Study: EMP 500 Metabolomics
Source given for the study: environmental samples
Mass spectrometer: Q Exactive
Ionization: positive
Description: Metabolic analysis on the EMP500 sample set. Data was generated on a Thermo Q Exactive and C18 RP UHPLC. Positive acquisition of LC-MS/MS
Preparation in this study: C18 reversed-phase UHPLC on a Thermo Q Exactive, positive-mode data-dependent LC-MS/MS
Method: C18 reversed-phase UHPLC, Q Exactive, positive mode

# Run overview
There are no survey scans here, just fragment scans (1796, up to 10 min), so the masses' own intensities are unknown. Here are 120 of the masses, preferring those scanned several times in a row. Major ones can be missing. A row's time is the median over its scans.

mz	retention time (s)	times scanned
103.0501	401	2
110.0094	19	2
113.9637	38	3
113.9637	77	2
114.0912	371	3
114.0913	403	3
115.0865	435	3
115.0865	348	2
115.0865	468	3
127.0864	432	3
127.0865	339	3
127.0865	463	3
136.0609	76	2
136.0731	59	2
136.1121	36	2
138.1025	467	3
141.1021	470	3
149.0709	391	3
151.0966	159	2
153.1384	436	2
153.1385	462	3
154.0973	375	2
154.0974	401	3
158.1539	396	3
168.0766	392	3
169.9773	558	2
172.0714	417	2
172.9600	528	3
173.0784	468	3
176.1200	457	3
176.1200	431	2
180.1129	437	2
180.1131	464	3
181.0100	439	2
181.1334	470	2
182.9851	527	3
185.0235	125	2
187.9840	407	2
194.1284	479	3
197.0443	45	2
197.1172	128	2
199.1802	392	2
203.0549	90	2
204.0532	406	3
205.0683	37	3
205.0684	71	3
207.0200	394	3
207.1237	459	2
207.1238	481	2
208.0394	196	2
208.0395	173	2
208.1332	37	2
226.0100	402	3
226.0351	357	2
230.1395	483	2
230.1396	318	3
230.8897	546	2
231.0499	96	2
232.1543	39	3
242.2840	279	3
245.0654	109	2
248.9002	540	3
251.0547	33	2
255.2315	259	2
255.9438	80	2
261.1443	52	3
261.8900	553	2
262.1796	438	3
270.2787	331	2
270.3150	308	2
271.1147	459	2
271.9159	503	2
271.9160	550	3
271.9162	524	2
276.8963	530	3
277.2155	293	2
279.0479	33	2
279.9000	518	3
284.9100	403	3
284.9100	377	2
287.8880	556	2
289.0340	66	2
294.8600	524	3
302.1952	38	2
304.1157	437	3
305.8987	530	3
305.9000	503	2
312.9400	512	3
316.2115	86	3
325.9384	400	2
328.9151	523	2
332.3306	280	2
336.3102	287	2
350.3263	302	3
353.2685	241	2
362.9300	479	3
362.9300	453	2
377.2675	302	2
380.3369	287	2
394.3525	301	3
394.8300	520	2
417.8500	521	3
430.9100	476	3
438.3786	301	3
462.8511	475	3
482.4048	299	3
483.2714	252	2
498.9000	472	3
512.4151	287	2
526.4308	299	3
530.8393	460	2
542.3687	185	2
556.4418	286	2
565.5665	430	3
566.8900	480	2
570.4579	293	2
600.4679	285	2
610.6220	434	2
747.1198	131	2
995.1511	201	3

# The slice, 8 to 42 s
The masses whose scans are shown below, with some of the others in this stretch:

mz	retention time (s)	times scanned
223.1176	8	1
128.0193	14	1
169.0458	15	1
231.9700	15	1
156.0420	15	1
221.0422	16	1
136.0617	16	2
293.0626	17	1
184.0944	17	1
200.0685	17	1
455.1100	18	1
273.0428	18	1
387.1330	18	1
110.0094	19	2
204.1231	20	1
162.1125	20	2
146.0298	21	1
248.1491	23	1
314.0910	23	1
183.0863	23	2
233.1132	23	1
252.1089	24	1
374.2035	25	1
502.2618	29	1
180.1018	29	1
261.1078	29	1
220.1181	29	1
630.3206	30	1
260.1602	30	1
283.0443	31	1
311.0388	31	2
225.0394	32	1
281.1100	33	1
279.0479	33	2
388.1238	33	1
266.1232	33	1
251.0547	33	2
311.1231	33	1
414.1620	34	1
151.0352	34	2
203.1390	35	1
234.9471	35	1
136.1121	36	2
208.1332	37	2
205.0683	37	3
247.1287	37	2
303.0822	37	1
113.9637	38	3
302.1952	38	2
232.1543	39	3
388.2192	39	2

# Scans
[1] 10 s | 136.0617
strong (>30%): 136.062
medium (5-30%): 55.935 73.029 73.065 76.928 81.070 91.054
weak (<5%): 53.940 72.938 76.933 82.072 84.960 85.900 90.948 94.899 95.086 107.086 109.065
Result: The ion is C5H6N5+. A better scan would help confirm this.

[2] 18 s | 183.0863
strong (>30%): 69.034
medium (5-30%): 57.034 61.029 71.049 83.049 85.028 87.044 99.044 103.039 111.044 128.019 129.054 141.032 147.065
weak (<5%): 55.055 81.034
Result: C6H14O6, [M+H]+: Mannitol or an isomer (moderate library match). OCC(O)C(O)C(O)C(O)CO.
Peak assignments:
- m/z 55.055 C4H7+
- m/z 57.034 C3H5O+
- m/z 61.029 C2H5O2+
- m/z 69.034 C4H5O+
- m/z 71.049 C4H7O+
- m/z 81.034 C5H5O+
- m/z 83.049 C5H7O+
- m/z 85.028 C4H5O2+
- m/z 87.044 C4H7O2+
- m/z 99.044 C5H7O2+
- m/z 103.039 C4H7O3+
- m/z 111.044 C6H7O2+
- m/z 129.054 C6H9O3+ (loss of 3 H2O)
- m/z 147.065 C6H11O4+ (loss of 2 H2O)

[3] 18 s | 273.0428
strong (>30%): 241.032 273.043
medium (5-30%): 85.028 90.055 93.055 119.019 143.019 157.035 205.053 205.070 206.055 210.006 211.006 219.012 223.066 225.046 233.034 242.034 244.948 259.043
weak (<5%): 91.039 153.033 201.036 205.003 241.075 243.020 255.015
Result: Fragments with one fitting formula: 93.055 C3H9O3+, 85.028 C4H5O2+. Formula: undetermined. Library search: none.

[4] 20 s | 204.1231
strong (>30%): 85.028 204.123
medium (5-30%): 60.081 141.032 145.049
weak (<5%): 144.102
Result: The ion is C9H18NO4+. Estimated probability 1.00. Likely class: Carboxylic acids and derivatives.
Peak assignments:
- m/z 60.081 C3H10N+
- m/z 85.028 C4H5O2+
- m/z 144.102 C7H14NO2+ (loss of C2H4O2)
- m/z 145.049 C6H9O4+ (loss of C3H9N)
- m/z 204.123 C9H18NO4+ (precursor)

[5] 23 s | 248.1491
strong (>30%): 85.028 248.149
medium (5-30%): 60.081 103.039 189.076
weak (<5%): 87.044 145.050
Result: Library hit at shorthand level: CAR 4:0;O | C11H21NO5 | [M+H]+.
Peak assignments:
- m/z 60.081 C3H10N+
- m/z 85.028 C4H5O2+
- m/z 103.039 C4H7O3+
- m/z 189.076 C8H13O5+ (loss of C3H9N)
- m/z 248.149 C11H22NO5+ (precursor)

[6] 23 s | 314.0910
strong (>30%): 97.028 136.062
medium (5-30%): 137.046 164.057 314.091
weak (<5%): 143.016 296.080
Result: Formula C11H15N5O4S, ion [M+H]+. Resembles 5'-Deoxy-5'-(methylsulfinyl)adenosine (CS(=O)CC1OC(n2cnc3c(N)ncnc32)C(O)C1O) but not peak for peak; possibly an isomer.
Peak assignments:
- m/z 97.028 C5H5O2+
- m/z 136.062 C5H6N5+
- m/z 143.016 C6H7O2S+
- m/z 164.057 C6H6N5O+
- m/z 314.091 C11H16N5O4S+ (precursor)

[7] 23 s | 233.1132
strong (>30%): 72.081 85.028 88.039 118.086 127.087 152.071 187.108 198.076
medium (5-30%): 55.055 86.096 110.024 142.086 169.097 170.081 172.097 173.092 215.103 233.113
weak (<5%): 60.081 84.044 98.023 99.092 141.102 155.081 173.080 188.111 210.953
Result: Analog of aspartylleucine (CC(C)CC(NC(=O)C(N)CC(=O)O)C(=O)O); mass difference -14.0157, -CH2. That gives C9H16N2O5 ([M+H]+). Suggests one CH2 fewer (demethylated form or lower homolog). The scaffold is a hypothesis.
Peak assignments:
- m/z 55.055 C4H7+
- m/z 72.081 C4H10N+
- m/z 84.044 C4H6NO+
- m/z 86.096 C5H12N+
- m/z 88.039 C3H6NO2+
- m/z 98.023 C4H4NO2+
- m/z 99.092 C5H11N2+
- m/z 110.024 C5H4NO2+
- m/z 118.086 C5H12NO2+
- m/z 127.087 C6H11N2O+
- m/z 141.102 C7H13N2O+ (loss of C2H4O4)
- m/z 142.086 C7H12NO2+ (loss of C2H5NO3)
- m/z 152.071 C8H10NO2+
- m/z 155.081 C7H11N2O2+ (loss of C2H6O3)
- m/z 169.097 C8H13N2O2+ (loss of CH2O2 + H2O)
- m/z 170.081 C8H12NO3+ (loss of CH5NO2)
- m/z 173.092 C7H13N2O3+ (loss of C2H4O2)
- m/z 187.108 C8H15N2O3+ (loss of CH2O2)
- m/z 198.076 C9H12NO4+ (loss of H2O + NH3)
- m/z 215.103 C9H15N2O4+ (loss of H2O)
- m/z 233.113 C9H17N2O5+ (precursor)

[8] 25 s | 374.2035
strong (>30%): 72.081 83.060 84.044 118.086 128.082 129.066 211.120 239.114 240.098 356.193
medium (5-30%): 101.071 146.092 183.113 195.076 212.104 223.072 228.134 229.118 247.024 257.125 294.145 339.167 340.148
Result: Likely formula C15H27N5O6 ([M+H]+, ion C15H28N5O6+). Estimated probability 0.99.
Ranked candidates for C15H27N5O6 [M+H]+:
- Gln-Gln-Val, CC(C)C(NC(=O)C(CCC(N)=O)NC(=O)C(N)CCC(N)=O)C(=O)O 0.45
- none of these 0.55
Peak assignments:
- m/z 72.081 C4H10N+
- m/z 83.060 C4H7N2+
- m/z 84.044 C4H6NO+
- m/z 101.071 C4H9N2O+
- m/z 118.086 C5H12NO2+
- m/z 128.082 C5H10N3O+
- m/z 129.066 C5H9N2O2+
- m/z 146.092 C5H12N3O2+
- m/z 183.113 C9H15N2O2+
- m/z 195.076 C9H11N2O3+
- m/z 211.120 C9H15N4O2+
- m/z 212.104 C9H14N3O3+
- m/z 228.134 C10H18N3O3+
- m/z 229.118 C10H17N2O4+
- m/z 239.114 C10H15N4O3+
- m/z 240.098 C10H14N3O4+
- m/z 257.125 C10H17N4O4+
- m/z 294.145 C14H20N3O4+
- m/z 339.167 C15H23N4O5+ (loss of H2O + NH3)
- m/z 356.193 C15H26N5O5+ (loss of H2O)

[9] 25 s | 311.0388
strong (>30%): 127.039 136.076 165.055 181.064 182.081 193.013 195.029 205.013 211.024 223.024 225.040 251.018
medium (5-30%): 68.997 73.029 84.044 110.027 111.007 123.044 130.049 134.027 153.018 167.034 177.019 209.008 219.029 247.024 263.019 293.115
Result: Best ion formula, uncertain: C13H11O9+. Estimated probability 0.63.
Peak assignments:
- m/z 68.997 C3HO2+
- m/z 73.029 C3H5O2+
- m/z 111.007 C5H3O3+
- m/z 123.044 C7H7O2+
- m/z 127.039 C6H7O3+
- m/z 153.018 C7H5O4+
- m/z 165.055 C9H9O3+
- m/z 167.034 C8H7O4+
- m/z 177.019 C9H5O4+
- m/z 193.013 C9H5O5+
- m/z 195.029 C9H7O5+
- m/z 209.008 C9H5O6+
- m/z 211.024 C9H7O6+
- m/z 219.029 C11H7O5+ (loss of C2H4O4)
- m/z 223.024 C10H7O6+ (loss of C3H4O3)
- m/z 225.040 C10H9O6+ (loss of C3H2O3)
- m/z 247.024 C12H7O6+ (loss of CH2O2 + H2O)
- m/z 251.018 C11H7O7+ (loss of C2H4O2)
- m/z 263.019 C12H7O7+ (loss of CH4O2)

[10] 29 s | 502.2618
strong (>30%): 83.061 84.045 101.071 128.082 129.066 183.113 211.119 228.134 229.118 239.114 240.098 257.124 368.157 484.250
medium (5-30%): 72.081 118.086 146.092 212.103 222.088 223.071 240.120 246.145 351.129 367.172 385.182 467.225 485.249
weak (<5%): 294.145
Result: Likely formula C20H35N7O8 ([M+H]+, ion C20H36N7O8+). Estimated probability 0.92. Likely class: Polypeptides.
Ranked candidates for C20H35N7O8 [M+H]+:
- CC(C)C(NC(=O)C(CCC(N)=O)NC(=O)C(CCC(N)=O)NC(=O)C(N)CCC(N)=O)C(=O)O (in silico) 0.17
- none of these 0.83
Peak assignments:
- m/z 72.081 C4H10N+
- m/z 83.061 C4H7N2+
- m/z 84.045 C4H6NO+
- m/z 101.071 C4H9N2O+
- m/z 118.086 C5H12NO2+
- m/z 128.082 C5H10N3O+
- m/z 129.066 C5H9N2O2+
- m/z 146.092 C5H12N3O2+
- m/z 183.113 C9H15N2O2+
- m/z 211.119 C9H15N4O2+
- m/z 212.103 C9H14N3O3+
- m/z 222.088 C10H12N3O3+
- m/z 228.134 C10H18N3O3+
- m/z 229.118 C10H17N2O4+
- m/z 240.098 C10H14N3O4+
- m/z 246.145 C10H20N3O4+
- m/z 294.145 C14H20N3O4+
- m/z 367.172 C15H23N6O5+
- m/z 368.157 C15H22N5O6+
- m/z 385.182 C15H25N6O6+
- m/z 467.225 C20H31N6O7+ (loss of H2O + NH3)
- m/z 484.250 C20H34N7O7+ (loss of H2O)

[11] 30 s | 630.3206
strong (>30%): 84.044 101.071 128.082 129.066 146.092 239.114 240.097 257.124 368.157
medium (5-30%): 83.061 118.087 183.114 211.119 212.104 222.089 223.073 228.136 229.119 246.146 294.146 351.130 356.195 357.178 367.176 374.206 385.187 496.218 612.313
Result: Mass differences fit H2O to 612.313. Fragments with one fitting formula: 146.092 C5H12N3O2+, 129.066 C5H9N2O2+, 118.087 C5H12NO2+, 101.071 C4H9N2O+, 84.044 C4H6NO+, 83.061 C4H7N2+. Formula candidates: C33H48N3O7S+, score 0.10. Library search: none.

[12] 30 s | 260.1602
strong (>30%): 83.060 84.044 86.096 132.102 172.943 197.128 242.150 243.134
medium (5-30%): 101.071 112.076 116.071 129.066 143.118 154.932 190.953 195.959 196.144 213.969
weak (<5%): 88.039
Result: Likely formula C11H21N3O4 ([M+H]+, ion C11H22N3O4+). Estimated probability 0.96. Likely class: Carboxylic acids and derivatives.
Ranked candidates for C11H21N3O4 [M+H]+:
- Gln-Ile, CCC(C)C(NC(=O)C(N)CCC(N)=O)C(=O)O 0.10
- Gln-Leu, CC(C)CC(NC(=O)C(N)CCC(N)=O)C(=O)O 0.06
- none of these 0.84
Peak assignments:
- m/z 83.060 C4H7N2+
- m/z 84.044 C4H6NO+
- m/z 86.096 C5H12N+
- m/z 88.039 C3H6NO2+
- m/z 101.071 C4H9N2O+
- m/z 112.076 C6H10NO+
- m/z 116.071 C5H10NO2+
- m/z 129.066 C5H9N2O2+
- m/z 132.102 C6H14NO2+
- m/z 143.118 C7H15N2O+
- m/z 196.144 C10H18N3O+ (loss of CH2O2 + H2O)
- m/z 197.128 C10H17N2O2+ (loss of CH5NO2)
- m/z 242.150 C11H20N3O3+ (loss of H2O)
- m/z 243.134 C11H19N2O4+ (loss of NH3)

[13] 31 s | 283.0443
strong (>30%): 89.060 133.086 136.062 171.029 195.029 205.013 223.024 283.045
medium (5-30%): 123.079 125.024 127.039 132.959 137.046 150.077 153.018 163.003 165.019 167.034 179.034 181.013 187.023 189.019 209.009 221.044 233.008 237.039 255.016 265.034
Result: The ion is C12H11O8+. Estimated probability 0.99.
Peak assignments:
- m/z 125.024 C6H5O3+
- m/z 127.039 C6H7O3+
- m/z 153.018 C7H5O4+
- m/z 165.019 C8H5O4+
- m/z 167.034 C8H7O4+
- m/z 171.029 C7H7O5+
- m/z 179.034 C9H7O4+
- m/z 181.013 C8H5O5+
- m/z 187.023 C7H7O6+ (loss of C5H4O2)
- m/z 195.029 C9H7O5+ (loss of C3H4O3)
- m/z 209.009 C9H5O6+ (loss of C3H6O2)
- m/z 221.044 C11H9O5+ (loss of CH2O3)
- m/z 223.024 C10H7O6+ (loss of C2H4O2)
- m/z 237.039 C11H9O6+ (loss of CH2O2)
- m/z 265.034 C12H9O7+ (loss of H2O)
- m/z 283.045 C12H11O8+ (precursor)

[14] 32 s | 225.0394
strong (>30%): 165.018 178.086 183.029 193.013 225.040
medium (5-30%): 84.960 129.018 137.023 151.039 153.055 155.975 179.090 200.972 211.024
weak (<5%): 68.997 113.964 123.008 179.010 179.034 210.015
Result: The ion is C10H9O6+. Estimated probability 1.00.
Peak assignments:
- m/z 68.997 C3HO2+
- m/z 129.018 C5H5O4+ (loss of C5H4O2)
- m/z 137.023 C7H5O3+ (loss of C3H4O3)
- m/z 151.039 C8H7O3+ (loss of C2H2O3)
- m/z 153.055 C8H9O3+ (loss of C2O3)
- m/z 165.018 C8H5O4+ (loss of C2H4O2)
- m/z 179.034 C9H7O4+ (loss of CH2O2)
- m/z 183.029 C8H7O5+ (loss of C2H2O)
- m/z 193.013 C9H5O5+ (loss of CH4O)
- m/z 211.024 C9H7O6+ (loss of CH2)
- m/z 225.040 C10H9O6+ (precursor)

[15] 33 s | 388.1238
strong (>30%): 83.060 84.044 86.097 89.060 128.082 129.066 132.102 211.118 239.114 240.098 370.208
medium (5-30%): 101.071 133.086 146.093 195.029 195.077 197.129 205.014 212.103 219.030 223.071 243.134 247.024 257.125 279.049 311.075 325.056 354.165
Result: Fragments with one fitting formula: 132.102 C6H14NO2+, 129.066 C5H9N2O2+, 128.082 C5H10N3O+, 101.071 C4H9N2O+, 89.060 C4H9O2+, 86.097 C5H12N+, 84.044 C4H6NO+, 83.060 C4H7N2+. Formula candidates: C17H18N5O6+, score 0.13. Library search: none.

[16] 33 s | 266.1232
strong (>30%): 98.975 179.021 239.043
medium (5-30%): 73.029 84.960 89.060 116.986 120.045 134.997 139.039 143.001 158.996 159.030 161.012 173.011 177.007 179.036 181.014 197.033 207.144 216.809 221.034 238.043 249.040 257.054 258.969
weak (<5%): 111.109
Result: Best ion formula, uncertain: C11H16N5O3+. A better scan would help confirm this. Some main peaks are unassigned, so the spectrum may be mixed.

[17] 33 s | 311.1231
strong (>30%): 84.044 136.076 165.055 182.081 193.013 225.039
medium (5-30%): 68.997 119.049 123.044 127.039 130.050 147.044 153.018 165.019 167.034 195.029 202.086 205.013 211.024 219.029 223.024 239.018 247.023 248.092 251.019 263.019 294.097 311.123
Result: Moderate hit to Glutamyltyrosine, NC(CCC(=O)NC(Cc1ccc(O)cc1)C(=O)O)C(=O)O; C14H18N2O6 as [M+H]+. The formula is firmer than the structure.
Peak assignments:
- m/z 84.044 C4H6NO+
- m/z 119.049 C8H7O+
- m/z 123.044 C7H7O2+
- m/z 130.050 C5H8NO3+
- m/z 136.076 C8H10NO+
- m/z 147.044 C9H7O2+
- m/z 165.055 C9H9O3+
- m/z 182.081 C9H12NO3+
- m/z 202.086 C12H12NO2+
- m/z 248.092 C13H14NO4+ (loss of CH5NO2)
- m/z 294.097 C14H16NO6+ (loss of NH3)
- m/z 311.123 C14H19N2O6+ (precursor)

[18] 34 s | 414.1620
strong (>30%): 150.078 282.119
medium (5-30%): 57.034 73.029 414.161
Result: Likely formula C16H23N5O8 ([M+H]+, ion C16H24N5O8+). Estimated probability 0.92.
Ranked candidates for C16H23N5O8 [M+H]+:
- CNc1ncnc2c1ncn2C1OC(COC2OC(CO)C(O)C2O)C(O)C1O 0.19
- CNc1ncnc2c1ncn2C1OC(COC2OCC(O)C(O)C2O)C(O)C1O (in silico) 0.12
- none of these 0.69
Peak assignments:
- m/z 57.034 C3H5O+
- m/z 73.029 C3H5O2+
- m/z 150.078 C6H8N5+
- m/z 414.161 C16H24N5O8+ (precursor)

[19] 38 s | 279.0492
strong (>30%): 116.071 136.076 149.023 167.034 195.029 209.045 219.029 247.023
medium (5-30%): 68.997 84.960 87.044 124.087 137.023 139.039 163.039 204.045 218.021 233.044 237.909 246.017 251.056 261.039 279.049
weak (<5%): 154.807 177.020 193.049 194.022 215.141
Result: Likely formula C13H10O7 ([M+H]+, ion C13H11O7+). Estimated probability 0.87.
Peak assignments:
- m/z 68.997 C3HO2+
- m/z 137.023 C7H5O3+
- m/z 139.039 C7H7O3+
- m/z 149.023 C8H5O3+
- m/z 163.039 C9H7O3+
- m/z 167.034 C8H7O4+
- m/z 193.049 C10H9O4+ (loss of C3H2O3)
- m/z 195.029 C9H7O5+ (loss of C4H4O2)
- m/z 209.045 C10H9O5+ (loss of C3H2O2)
- m/z 218.021 C11H6O5+•
- m/z 219.029 C11H7O5+ (loss of C2H4O2)
- m/z 233.044 C12H9O5+ (loss of CH2O2)
- m/z 247.023 C12H7O6+ (loss of CH4O)
- m/z 251.056 C12H11O6+ (loss of CO)
- m/z 261.039 C13H9O6+ (loss of H2O)
- m/z 279.049 C13H11O7+ (precursor)

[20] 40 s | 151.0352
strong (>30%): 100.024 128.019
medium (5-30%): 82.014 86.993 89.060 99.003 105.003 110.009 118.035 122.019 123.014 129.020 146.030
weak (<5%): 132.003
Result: Reads as magnesium adduct ion (MgC5H7N2O2+). Estimated probability 0.69.

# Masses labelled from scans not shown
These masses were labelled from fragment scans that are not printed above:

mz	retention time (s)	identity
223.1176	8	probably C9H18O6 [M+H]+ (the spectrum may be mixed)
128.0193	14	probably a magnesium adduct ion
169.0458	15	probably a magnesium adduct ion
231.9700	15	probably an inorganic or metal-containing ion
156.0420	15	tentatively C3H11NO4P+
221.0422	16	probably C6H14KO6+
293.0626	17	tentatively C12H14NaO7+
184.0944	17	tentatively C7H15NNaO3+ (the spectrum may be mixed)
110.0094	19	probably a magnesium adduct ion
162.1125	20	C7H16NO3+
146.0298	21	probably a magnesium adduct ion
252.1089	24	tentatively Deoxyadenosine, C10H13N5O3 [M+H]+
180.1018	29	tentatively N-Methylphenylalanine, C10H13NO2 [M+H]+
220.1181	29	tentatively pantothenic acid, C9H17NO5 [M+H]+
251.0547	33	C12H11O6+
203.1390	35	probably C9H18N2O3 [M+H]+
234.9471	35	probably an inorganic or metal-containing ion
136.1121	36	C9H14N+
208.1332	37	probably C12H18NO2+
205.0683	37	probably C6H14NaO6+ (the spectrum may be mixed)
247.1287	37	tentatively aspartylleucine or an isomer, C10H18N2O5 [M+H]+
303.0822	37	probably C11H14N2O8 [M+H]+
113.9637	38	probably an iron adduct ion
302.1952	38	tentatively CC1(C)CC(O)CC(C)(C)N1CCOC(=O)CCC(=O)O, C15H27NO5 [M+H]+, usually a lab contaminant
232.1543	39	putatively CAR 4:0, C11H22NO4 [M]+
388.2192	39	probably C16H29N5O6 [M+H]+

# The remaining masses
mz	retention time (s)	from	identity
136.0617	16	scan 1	probably C5H6N5+
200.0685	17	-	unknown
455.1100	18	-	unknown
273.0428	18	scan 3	unknown
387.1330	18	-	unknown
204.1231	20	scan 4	C9H18NO4+
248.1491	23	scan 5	putatively CAR 4:0;O, C11H21NO5 [M+H]+
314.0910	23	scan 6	tentatively 5'-Deoxy-5'-(methylsulfinyl)adenosine or an isomer, C11H15N5O4S [M+H]+
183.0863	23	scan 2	tentatively Mannitol or an isomer, C6H14O6 [M+H]+
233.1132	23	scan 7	probably C9H16N2O5 [M+H]+
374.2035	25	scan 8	probably C15H27N5O6 [M+H]+
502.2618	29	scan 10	probably C20H35N7O8 [M+H]+
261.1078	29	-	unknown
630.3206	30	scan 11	unknown
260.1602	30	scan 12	probably C11H21N3O4 [M+H]+
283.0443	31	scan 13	C12H11O8+
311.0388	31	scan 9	tentatively C13H11O9+
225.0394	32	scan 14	C10H9O6+
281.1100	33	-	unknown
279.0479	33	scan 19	probably C13H10O7 [M+H]+
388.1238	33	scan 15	unknown
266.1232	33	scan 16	tentatively C11H16N5O3+ (the spectrum may be mixed)
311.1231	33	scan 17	tentatively Glutamyltyrosine or an isomer, C14H18N2O6 [M+H]+
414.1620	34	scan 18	probably C16H23N5O8 [M+H]+
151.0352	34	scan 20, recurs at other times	probably a magnesium adduct ion (perhaps background, or a peak's tail)